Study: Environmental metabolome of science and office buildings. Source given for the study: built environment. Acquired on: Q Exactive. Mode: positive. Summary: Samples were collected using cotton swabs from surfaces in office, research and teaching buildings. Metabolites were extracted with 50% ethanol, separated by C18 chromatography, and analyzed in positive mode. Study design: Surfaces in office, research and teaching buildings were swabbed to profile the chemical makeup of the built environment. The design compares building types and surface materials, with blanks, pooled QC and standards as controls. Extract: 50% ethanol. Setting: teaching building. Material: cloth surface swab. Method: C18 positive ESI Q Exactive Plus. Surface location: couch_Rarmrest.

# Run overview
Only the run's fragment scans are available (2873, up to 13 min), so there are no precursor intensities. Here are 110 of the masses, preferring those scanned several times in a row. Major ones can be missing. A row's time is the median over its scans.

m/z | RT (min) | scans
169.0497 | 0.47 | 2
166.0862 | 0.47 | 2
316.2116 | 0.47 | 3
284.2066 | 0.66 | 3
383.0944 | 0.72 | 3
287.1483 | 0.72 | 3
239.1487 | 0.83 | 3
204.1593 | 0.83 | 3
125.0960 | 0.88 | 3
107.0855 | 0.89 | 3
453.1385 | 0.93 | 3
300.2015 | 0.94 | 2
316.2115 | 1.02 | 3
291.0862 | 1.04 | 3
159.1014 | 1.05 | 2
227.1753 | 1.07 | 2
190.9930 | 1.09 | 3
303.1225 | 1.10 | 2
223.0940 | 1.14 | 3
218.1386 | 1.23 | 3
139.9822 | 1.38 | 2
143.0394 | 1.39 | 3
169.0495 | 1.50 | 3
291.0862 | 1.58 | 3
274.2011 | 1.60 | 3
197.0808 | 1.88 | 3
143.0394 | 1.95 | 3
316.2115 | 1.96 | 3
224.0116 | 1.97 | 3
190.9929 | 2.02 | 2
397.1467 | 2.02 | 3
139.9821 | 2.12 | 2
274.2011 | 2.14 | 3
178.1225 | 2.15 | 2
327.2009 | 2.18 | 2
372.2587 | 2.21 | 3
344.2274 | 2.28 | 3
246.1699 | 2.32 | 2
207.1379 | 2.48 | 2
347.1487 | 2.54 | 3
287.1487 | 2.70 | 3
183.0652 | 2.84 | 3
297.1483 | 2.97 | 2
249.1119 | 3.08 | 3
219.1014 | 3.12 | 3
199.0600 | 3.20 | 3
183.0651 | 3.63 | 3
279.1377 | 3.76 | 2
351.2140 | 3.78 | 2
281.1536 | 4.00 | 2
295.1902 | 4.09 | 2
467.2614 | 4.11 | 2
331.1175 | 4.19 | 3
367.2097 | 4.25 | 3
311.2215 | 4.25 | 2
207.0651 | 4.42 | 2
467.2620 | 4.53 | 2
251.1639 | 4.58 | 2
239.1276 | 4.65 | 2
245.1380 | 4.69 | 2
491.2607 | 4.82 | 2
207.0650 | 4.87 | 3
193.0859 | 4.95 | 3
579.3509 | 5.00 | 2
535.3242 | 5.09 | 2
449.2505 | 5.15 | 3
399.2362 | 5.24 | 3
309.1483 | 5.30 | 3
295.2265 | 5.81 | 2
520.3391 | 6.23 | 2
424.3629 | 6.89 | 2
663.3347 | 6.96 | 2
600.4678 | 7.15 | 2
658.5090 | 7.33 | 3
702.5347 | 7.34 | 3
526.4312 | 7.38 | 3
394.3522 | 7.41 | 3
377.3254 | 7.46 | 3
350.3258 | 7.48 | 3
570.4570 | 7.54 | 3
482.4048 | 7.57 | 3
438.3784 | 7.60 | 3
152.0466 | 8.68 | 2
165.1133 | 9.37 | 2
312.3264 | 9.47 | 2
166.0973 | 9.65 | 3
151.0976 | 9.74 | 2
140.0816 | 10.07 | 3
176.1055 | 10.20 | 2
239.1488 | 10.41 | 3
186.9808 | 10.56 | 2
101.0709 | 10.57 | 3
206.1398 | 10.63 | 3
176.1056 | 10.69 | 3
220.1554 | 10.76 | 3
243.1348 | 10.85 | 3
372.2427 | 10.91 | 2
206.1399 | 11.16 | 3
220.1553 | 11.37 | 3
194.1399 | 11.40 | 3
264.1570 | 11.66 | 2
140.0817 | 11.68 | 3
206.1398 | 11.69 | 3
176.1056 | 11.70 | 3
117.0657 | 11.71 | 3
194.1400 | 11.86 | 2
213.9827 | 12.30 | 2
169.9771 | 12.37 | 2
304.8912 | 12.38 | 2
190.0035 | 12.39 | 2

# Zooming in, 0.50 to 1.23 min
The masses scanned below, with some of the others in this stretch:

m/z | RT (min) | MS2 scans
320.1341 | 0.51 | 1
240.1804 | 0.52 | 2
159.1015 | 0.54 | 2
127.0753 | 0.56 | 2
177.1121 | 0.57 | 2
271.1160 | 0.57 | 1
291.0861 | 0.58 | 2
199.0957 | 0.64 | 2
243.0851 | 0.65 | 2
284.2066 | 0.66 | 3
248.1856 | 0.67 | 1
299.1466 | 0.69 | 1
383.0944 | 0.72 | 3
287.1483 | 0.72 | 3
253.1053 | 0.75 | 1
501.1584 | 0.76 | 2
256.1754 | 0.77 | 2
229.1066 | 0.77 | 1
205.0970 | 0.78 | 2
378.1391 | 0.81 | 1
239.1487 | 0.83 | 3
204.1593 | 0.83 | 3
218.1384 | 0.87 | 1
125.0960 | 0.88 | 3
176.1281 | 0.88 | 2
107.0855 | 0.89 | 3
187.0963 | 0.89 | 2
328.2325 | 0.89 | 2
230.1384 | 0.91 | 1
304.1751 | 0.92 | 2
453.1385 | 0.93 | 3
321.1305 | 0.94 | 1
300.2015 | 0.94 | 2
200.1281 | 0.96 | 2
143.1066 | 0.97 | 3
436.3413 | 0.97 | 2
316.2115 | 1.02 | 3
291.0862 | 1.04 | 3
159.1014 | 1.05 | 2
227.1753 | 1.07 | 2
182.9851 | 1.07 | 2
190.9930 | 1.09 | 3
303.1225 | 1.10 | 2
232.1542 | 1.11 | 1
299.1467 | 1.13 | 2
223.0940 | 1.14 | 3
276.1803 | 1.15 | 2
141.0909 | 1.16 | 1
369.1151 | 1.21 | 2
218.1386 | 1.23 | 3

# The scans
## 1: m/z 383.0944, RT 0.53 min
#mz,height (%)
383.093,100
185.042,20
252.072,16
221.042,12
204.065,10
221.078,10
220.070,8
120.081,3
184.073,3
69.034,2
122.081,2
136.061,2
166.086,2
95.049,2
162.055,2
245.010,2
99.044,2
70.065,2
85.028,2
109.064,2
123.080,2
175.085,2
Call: Neutral losses: C6H10O5 to 221.042. Small ions: 136.061 C5H6N5+, 123.080 C8H11O+, 122.081 C4H12NO3+, 120.081 C8H10N+, 109.064 C7H9O+, 99.044 C5H7O2+, 95.049 C6H7O+, 85.028 C4H5O2+, 70.065 C4H8N+, 69.034 C4H5O+. Commonly read as 120.081 (phenylalanine immonium), though other structures fit. No confident formula. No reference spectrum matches.

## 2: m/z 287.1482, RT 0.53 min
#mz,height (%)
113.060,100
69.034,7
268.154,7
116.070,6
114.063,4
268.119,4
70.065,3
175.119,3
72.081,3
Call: Tentatively C=C(C)C(=O)OCCOCCOCCOC(=O)C(=C)C or a related isomer (C14H22O6, [M+H]+).
Fragment ions: 69.034: C4H5O+; 113.060: C6H9O2+
Ranked candidates for C14H22O6 [M+H]+: C=C(C)C(=O)OCCOCCOCCOC(=O)C(=C)C (40%); other (60%)

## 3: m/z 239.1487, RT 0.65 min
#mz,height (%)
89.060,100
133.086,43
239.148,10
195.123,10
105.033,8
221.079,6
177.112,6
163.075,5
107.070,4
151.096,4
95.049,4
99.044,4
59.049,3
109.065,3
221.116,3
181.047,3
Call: Composition C10H23O6+; not identified further. Class: Organooxygen compounds. Possibly formed in the source.
Fragment ions: 89.060: C4H9O2+; 105.033: C7H5O+; 107.070: C4H11O3+; 133.086: C6H13O3+; 177.112: C8H17O4+; 195.123: C8H19O5+; 239.148: precursor

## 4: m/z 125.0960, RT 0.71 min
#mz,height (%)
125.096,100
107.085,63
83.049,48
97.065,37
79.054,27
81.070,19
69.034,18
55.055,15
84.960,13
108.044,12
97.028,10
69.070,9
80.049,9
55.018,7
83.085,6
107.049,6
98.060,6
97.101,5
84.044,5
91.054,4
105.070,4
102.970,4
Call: Composition C8H13O+; not identified further. Possibly formed in the source.
Fragment ions: 55.018: C3H3O+; 55.055: C4H7+; 69.034: C4H5O+; 69.070: C5H9+; 79.054: C6H7+; 81.070: C6H9+; 83.049: C5H7O+; 83.085: C6H11+; 91.054: C7H7+; 97.065: C6H9O+; 97.101: C7H13+; 107.085: C8H11+; 125.096: precursor

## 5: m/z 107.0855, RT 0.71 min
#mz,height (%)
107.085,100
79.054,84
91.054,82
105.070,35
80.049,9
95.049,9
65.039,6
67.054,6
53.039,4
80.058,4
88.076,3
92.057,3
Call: Composition C8H11+; not identified further. Possibly formed in the source.
Fragment ions: 53.039: C4H5+; 65.039: C5H5+; 67.054: C5H7+; 79.054: C6H7+; 91.054: C7H7+; 107.085: precursor

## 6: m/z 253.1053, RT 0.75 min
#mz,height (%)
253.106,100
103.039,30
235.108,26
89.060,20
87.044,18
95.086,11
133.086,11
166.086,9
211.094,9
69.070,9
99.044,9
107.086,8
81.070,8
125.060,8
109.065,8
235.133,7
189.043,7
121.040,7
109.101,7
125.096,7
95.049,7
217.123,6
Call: Best ion formula, uncertain: C11H18NaO5+. A better scan would help confirm this.
Fragment ions: 69.070: C5H9+; 81.070: C6H9+; 87.044: C4H7O2+; 89.060: C4H9O2+; 95.049: C6H7O+; 95.086: C7H11+; 99.044: C5H7O2+; 103.039: C4H7O3+; 107.086: C8H11+; 109.065: C7H9O+; 109.101: C8H13+; 125.060: C7H9O2+; 125.096: C8H13O+; 133.086: C6H13O3+; 211.094: C9H16NaO4+; 253.106: precursor

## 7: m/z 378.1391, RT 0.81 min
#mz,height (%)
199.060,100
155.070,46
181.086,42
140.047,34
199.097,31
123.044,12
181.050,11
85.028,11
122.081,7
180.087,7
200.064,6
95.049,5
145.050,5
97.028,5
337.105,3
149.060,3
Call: Glucosyringic acid, COc1cc(C(=O)O)cc(OC)c1OC1OC(CO)C(O)C(O)C1O or a close isomer (C15H20O10, [M+NH4]+). Class: Tannins.
Fragment ions: 85.028: C4H5O2+; 95.049: C6H7O+; 97.028: C5H5O2+; 123.044: C7H7O2+; 140.047: C7H8O3+•; 145.050: C6H9O4+; 155.070: C8H11O3+; 180.087: C6H14NO5+; 181.050: C9H9O4+; 181.086: C10H13O3+; 199.060: C9H11O5+; 199.097: C10H15O4+
Ranked candidates for C15H20O10 [M+NH4]+: Glucosyringic acid, COc1cc(C(=O)O)cc(OC)c1OC1OC(CO)C(O)C(O)C1O (35%); Benzoic acid + 1O, 2MeO, O-Hex, COc1cc(C(=O)OC2OC(CO)C(O)C(O)C2O)cc(OC)c1O (18%); other (47%)

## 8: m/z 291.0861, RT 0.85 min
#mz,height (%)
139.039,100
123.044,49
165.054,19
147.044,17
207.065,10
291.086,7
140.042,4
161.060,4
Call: epicatechin, C15H14O6, [M+H]+, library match (level 2). SMILES Oc1cc(O)c2c(c1)OC(c1ccc(O)c(O)c1)C(O)C2 The spectrum does not separate it from 3`,4,4`,5,7-Pentahydroxyflavan (Oc1cc(O)c2c(c1)OC(c1ccc(O)c(O)c1)CC2O). Belongs to Phenylpropanoids and polyketides > Flavonoids.
Fragment ions: 123.044: C7H7O2+; 139.039: C7H7O3+; 147.044: C9H7O2+; 161.060: C10H9O2+; 165.054: C9H9O3+; 207.065: C11H11O4+; 291.086: precursor

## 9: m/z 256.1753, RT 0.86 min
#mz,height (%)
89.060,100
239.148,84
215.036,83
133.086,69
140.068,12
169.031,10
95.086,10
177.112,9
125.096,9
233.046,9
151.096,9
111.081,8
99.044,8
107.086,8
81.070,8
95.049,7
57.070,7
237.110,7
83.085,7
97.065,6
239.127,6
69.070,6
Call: [M+NH4]+ of C10H22O6; best candidate, uncertain: pentaethylene glycol, OCCOCCOCCOCCOCCO.
Fragment ions: 57.070: C4H9+; 69.070: C5H9+; 81.070: C6H9+; 83.085: C6H11+; 89.060: C4H9O2+; 95.049: C6H7O+; 95.086: C7H11+; 97.065: C6H9O+; 99.044: C5H7O2+; 107.086: C8H11+; 111.081: C7H11O+; 125.096: C8H13O+; 133.086: C6H13O3+; 151.096: C6H15O4+; 177.112: C8H17O4+; 239.148: C10H23O6+
Ranked candidates for C10H22O6 [M+NH4]+: pentaethylene glycol, OCCOCCOCCOCCOCCO (61%); other (39%)

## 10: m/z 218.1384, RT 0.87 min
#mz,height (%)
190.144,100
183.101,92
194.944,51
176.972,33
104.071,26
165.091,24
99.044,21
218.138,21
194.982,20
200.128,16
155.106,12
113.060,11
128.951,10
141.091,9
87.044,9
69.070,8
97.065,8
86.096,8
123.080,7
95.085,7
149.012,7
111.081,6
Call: Composition C10H20NO4+; not identified further.
Fragment ions: 69.070: C5H9+; 87.044: C4H7O2+; 95.085: C7H11+; 97.065: C6H9O+; 99.044: C5H7O2+; 111.081: C7H11O+; 113.060: C6H9O2+; 123.080: C8H11O+; 141.091: C8H13O2+; 155.106: C9H15O2+; 165.091: C10H13O2+; 183.101: C10H15O3+; 190.144: C9H20NO3+; 200.128: C10H18NO3+; 218.138: precursor

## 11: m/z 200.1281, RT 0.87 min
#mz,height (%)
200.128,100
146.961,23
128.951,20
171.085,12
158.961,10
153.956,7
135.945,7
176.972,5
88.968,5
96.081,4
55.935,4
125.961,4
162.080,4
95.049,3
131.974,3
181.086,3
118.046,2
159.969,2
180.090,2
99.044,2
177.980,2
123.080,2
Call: Best ion formula, uncertain: C10H18NO3+.

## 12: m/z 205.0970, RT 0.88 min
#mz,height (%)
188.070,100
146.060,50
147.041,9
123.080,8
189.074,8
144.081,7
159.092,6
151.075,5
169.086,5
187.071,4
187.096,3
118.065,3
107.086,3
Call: [M+H]+ of C11H12N2O2. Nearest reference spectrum Tryptophan, NC(Cc1c[nH]c2ccccc12)C(=O)O; the fit is partial, so an isomer is as likely. The isomer O=C(O)CNCc1c[nH]c2ccccc12 fits about as well. (Organoheterocyclic compounds > Indoles and derivatives).
Fragment ions: 118.065: C8H8N+; 144.081: C10H10N+; 146.060: C9H8NO+; 159.092: C10H11N2+; 188.070: C11H10NO2+

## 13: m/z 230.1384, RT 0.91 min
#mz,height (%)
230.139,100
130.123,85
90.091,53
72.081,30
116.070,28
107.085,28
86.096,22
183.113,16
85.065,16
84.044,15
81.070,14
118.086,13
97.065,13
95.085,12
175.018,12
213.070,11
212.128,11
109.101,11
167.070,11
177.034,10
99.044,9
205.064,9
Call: Composition C11H20NO4+; not identified further.
Fragment ions: 81.070: C6H9+; 85.065: C5H9O+; 95.085: C7H11+; 97.065: C6H9O+; 99.044: C5H7O2+; 107.085: C8H11+; 109.101: C8H13+; 167.070: C9H11O3+; 212.128: C11H18NO3+; 230.139: precursor

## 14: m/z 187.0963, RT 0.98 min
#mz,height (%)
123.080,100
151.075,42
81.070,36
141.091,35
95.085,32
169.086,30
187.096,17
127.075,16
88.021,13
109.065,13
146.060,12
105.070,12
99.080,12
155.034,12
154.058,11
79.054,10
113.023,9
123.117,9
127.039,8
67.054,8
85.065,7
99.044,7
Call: Composition C9H15O4+; not identified further.
Fragment ions: 67.054: C5H7+; 79.054: C6H7+; 81.070: C6H9+; 85.065: C5H9O+; 95.085: C7H11+; 99.044: C5H7O2+; 99.080: C6H11O+; 105.070: C8H9+; 109.065: C7H9O+; 113.023: C5H5O3+; 123.080: C8H11O+; 127.039: C6H7O3+; 127.075: C7H11O2+; 141.091: C8H13O2+; 151.075: C9H11O2+; 169.086: C9H13O3+; 187.096: precursor

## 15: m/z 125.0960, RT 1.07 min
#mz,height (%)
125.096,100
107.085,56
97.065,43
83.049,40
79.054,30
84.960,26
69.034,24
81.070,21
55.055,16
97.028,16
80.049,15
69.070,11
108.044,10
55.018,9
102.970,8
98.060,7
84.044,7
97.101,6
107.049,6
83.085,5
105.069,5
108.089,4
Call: Composition C8H13O+; not identified further.
Fragment ions: 55.018: C3H3O+; 55.055: C4H7+; 69.034: C4H5O+; 69.070: C5H9+; 79.054: C6H7+; 81.070: C6H9+; 83.049: C5H7O+; 83.085: C6H11+; 97.065: C6H9O+; 97.101: C7H13+; 107.085: C8H11+; 125.096: precursor

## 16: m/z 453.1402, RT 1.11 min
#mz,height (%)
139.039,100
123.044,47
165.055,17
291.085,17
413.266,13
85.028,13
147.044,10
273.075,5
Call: C21H25O11+; most likely C21H24O11 as [M+H]+. No structure assigned. Class: Flavonoids.
Fragment ions: 85.028: C4H5O2+; 123.044: C7H7O2+; 139.039: C7H7O3+; 147.044: C9H7O2+; 165.055: C9H9O3+; 273.075: C15H13O5+; 291.085: C15H15O6+
Ranked candidates for C21H24O11 [M+H]+: Catechin 7-O-glucopyranoside, OCC1OC(Oc2cc(O)c3c(c2)OC(c2ccc(O)c(O)c2)C(O)C3)C(O)C(O)C1O (50%); Catechin-5-O-glucoside, OCC1OC(Oc2cc(O)cc3c2CC(O)C(c2ccc(O)c(O)c2)O3)C(O)C(O)C1O (17%); Catechin 4'-O-glucopyranoside, OCC1OC(Oc2ccc(C3Oc4cc(O)cc(O)c4CC3O)cc2O)C(O)C(O)C1O (7%); Catechin 3'-glucoside, OCC1OC(Oc2cc(C3Oc4cc(O)cc(O)c4CC3O)ccc2O)C(O)C(O)C1O (5%); other (21%)

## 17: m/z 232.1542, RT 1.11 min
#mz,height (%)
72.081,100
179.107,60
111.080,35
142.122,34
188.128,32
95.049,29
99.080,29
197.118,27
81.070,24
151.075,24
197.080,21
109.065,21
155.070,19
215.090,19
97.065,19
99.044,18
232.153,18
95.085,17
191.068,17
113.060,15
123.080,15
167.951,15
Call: Composition C11H22NO4+; not identified further.
Fragment ions: 81.070: C6H9+; 95.049: C6H7O+; 95.085: C7H11+; 97.065: C6H9O+; 99.044: C5H7O2+; 99.080: C6H11O+; 109.065: C7H9O+; 111.080: C7H11O+; 113.060: C6H9O2+; 123.080: C8H11O+; 151.075: C9H11O2+; 155.070: C8H11O3+; 179.107: C11H15O2+; 188.128: C9H18NO3+; 197.118: C11H17O3+; 232.153: precursor

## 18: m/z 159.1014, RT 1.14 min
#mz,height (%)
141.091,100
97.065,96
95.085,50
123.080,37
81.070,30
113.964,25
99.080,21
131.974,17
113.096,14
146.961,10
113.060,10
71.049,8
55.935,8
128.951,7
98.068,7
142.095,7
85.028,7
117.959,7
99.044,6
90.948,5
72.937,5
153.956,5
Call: C8H15O3+; most likely C8H14O3 as [M+H]+. No structure assigned.
Fragment ions: 71.049: C4H7O+; 81.070: C6H9+; 85.028: C4H5O2+; 95.085: C7H11+; 97.065: C6H9O+; 99.044: C5H7O2+; 99.080: C6H11O+; 113.060: C6H9O2+; 113.096: C7H13O+; 123.080: C8H11O+; 141.091: C8H13O2+

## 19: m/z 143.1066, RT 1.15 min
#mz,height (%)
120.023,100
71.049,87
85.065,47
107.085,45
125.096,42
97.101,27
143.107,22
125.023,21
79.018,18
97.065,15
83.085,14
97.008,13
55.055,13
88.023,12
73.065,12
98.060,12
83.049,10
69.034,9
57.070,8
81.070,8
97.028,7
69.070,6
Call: Composition C8H15O2+; not identified further.
Fragment ions: 55.055: C4H7+; 57.070: C4H9+; 69.034: C4H5O+; 69.070: C5H9+; 71.049: C4H7O+; 73.065: C4H9O+; 81.070: C6H9+; 83.049: C5H7O+; 83.085: C6H11+; 85.065: C5H9O+; 97.065: C6H9O+; 97.101: C7H13+; 107.085: C8H11+; 125.096: C8H13O+; 143.107: precursor

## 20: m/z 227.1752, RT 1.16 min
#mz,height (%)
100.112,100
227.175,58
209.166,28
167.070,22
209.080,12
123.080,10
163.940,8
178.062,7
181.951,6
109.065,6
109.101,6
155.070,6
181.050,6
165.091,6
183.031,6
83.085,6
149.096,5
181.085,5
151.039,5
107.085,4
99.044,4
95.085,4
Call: Composition C12H23N2O2+; not identified further.
Fragment ions: 83.085: C6H11+; 95.085: C7H11+; 99.044: C5H7O2+; 100.112: C6H14N+; 107.085: C8H11+; 109.065: C7H9O+; 109.101: C8H13+; 123.080: C8H11O+; 149.096: C10H13O+; 227.175: precursor

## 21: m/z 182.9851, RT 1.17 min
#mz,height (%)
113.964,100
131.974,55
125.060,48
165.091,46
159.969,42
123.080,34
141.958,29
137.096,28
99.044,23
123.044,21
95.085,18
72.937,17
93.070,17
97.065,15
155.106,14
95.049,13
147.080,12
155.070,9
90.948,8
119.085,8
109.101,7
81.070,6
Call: Reads as iron adduct ion (FeC5H7N2O2+).

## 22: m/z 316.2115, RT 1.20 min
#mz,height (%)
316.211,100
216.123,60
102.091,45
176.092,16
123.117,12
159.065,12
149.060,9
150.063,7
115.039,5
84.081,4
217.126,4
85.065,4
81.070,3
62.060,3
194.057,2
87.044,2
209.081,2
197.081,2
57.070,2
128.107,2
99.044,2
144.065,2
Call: [M+H]+ of C16H29NO5; best candidate, uncertain: COC(=O)CCC(=O)OCCN1C(C)(C)CC(O)CC1(C)C.
Fragment ions: 62.060: C2H8NO+; 81.070: C6H9+; 84.081: C5H10N+; 85.065: C5H9O+; 102.091: C5H12NO+; 115.039: C5H7O3+; 123.117: C9H15+; 149.060: C9H9O2+; 159.065: C7H11O4+; 176.092: C7H14NO4+; 216.123: C10H18NO4+; 316.211: precursor
Ranked candidates for C16H29NO5 [M+H]+: COC(=O)CCC(=O)OCCN1C(C)(C)CC(O)CC1(C)C (62%); C=C(CC(=O)OC)OOCCN1C(C)(C)CC(O)CC1(C)C (6%); COC(=O)CCC(=O)OCCN1C(C)(C)CCC(O)C1(C)C (3%); other (29%)

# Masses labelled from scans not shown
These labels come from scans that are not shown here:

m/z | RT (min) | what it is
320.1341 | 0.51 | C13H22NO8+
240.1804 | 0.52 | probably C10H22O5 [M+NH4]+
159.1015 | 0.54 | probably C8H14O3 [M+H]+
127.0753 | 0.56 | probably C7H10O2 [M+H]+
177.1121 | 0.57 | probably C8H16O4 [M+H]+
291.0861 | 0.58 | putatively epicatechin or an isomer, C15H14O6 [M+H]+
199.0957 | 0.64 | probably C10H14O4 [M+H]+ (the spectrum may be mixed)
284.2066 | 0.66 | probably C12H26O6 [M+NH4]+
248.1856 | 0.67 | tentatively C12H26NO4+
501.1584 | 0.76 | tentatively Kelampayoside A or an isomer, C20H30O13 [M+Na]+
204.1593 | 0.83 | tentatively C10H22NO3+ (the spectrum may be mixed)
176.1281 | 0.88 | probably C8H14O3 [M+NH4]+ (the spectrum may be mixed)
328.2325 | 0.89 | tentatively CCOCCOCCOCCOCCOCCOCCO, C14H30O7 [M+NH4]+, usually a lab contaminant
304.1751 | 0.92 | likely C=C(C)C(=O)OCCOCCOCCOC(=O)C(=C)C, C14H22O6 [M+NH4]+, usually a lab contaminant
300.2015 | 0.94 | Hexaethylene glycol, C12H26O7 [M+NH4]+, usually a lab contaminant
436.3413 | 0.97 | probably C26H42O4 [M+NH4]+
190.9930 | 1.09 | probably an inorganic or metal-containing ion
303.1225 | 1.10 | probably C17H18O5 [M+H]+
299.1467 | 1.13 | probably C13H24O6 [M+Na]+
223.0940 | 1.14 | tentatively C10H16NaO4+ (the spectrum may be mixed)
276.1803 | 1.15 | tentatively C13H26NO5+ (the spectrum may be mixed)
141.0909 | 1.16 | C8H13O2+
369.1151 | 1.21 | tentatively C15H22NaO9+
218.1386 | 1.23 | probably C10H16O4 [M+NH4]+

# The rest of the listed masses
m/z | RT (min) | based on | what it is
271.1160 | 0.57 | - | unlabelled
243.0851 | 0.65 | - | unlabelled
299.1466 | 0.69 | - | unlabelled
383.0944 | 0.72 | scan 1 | unlabelled
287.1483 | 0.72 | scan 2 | tentatively C=C(C)C(=O)OCCOCCOCCOC(=O)C(=C)C or an isomer, C14H22O6 [M+H]+, usually a lab contaminant
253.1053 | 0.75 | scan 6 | tentatively C11H18NaO5+
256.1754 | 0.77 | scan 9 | tentatively pentaethylene glycol, C10H22O6 [M+NH4]+, usually a lab contaminant
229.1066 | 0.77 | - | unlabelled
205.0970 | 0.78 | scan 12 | tentatively Tryptophan or an isomer, C11H12N2O2 [M+H]+
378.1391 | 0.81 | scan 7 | Glucosyringic acid or an isomer, C15H20O10 [M+NH4]+
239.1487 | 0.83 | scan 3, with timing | probably [M+H]+ of the molecule that gives 256.1754 (tentatively pentaethylene glycol), usually a lab contaminant
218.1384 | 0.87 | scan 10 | C10H20NO4+
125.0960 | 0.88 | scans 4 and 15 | C8H13O+
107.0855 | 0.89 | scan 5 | C8H11+
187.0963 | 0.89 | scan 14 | C9H15O4+
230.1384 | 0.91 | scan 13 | C11H20NO4+
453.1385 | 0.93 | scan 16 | probably C21H24O11 [M+H]+
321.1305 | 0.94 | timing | probably [M+K]+ of the molecule that gives 300.2015 (Hexaethylene glycol), usually a lab contaminant
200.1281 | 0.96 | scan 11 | tentatively C10H18NO3+
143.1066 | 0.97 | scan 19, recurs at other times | C8H15O2+ (perhaps background, or a peak's tail)
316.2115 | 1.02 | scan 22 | tentatively COC(=O)CCC(=O)OCCN1C(C)(C)CC(O)CC1(C)C, C16H29NO5 [M+H]+, usually a lab contaminant
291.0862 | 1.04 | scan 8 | putatively epicatechin or an isomer, C15H14O6 [M+H]+
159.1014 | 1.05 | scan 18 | probably C8H14O3 [M+H]+
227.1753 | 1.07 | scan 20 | C12H23N2O2+
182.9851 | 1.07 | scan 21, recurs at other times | probably an iron adduct ion (perhaps background, or a peak's tail)
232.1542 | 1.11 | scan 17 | C11H22NO4+

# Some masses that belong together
- At 0.77 min, 2 masses probably come from one molecule, tentatively pentaethylene glycol (C10H22O6), usually a lab contaminant: 256.1754 [M+NH4]+ and 239.1487 [M+H]+.
- At 0.94 min, 2 masses probably come from one molecule, Hexaethylene glycol (C12H26O7), usually a lab contaminant: 300.2015 [M+NH4]+ and 321.1305 [M+K]+.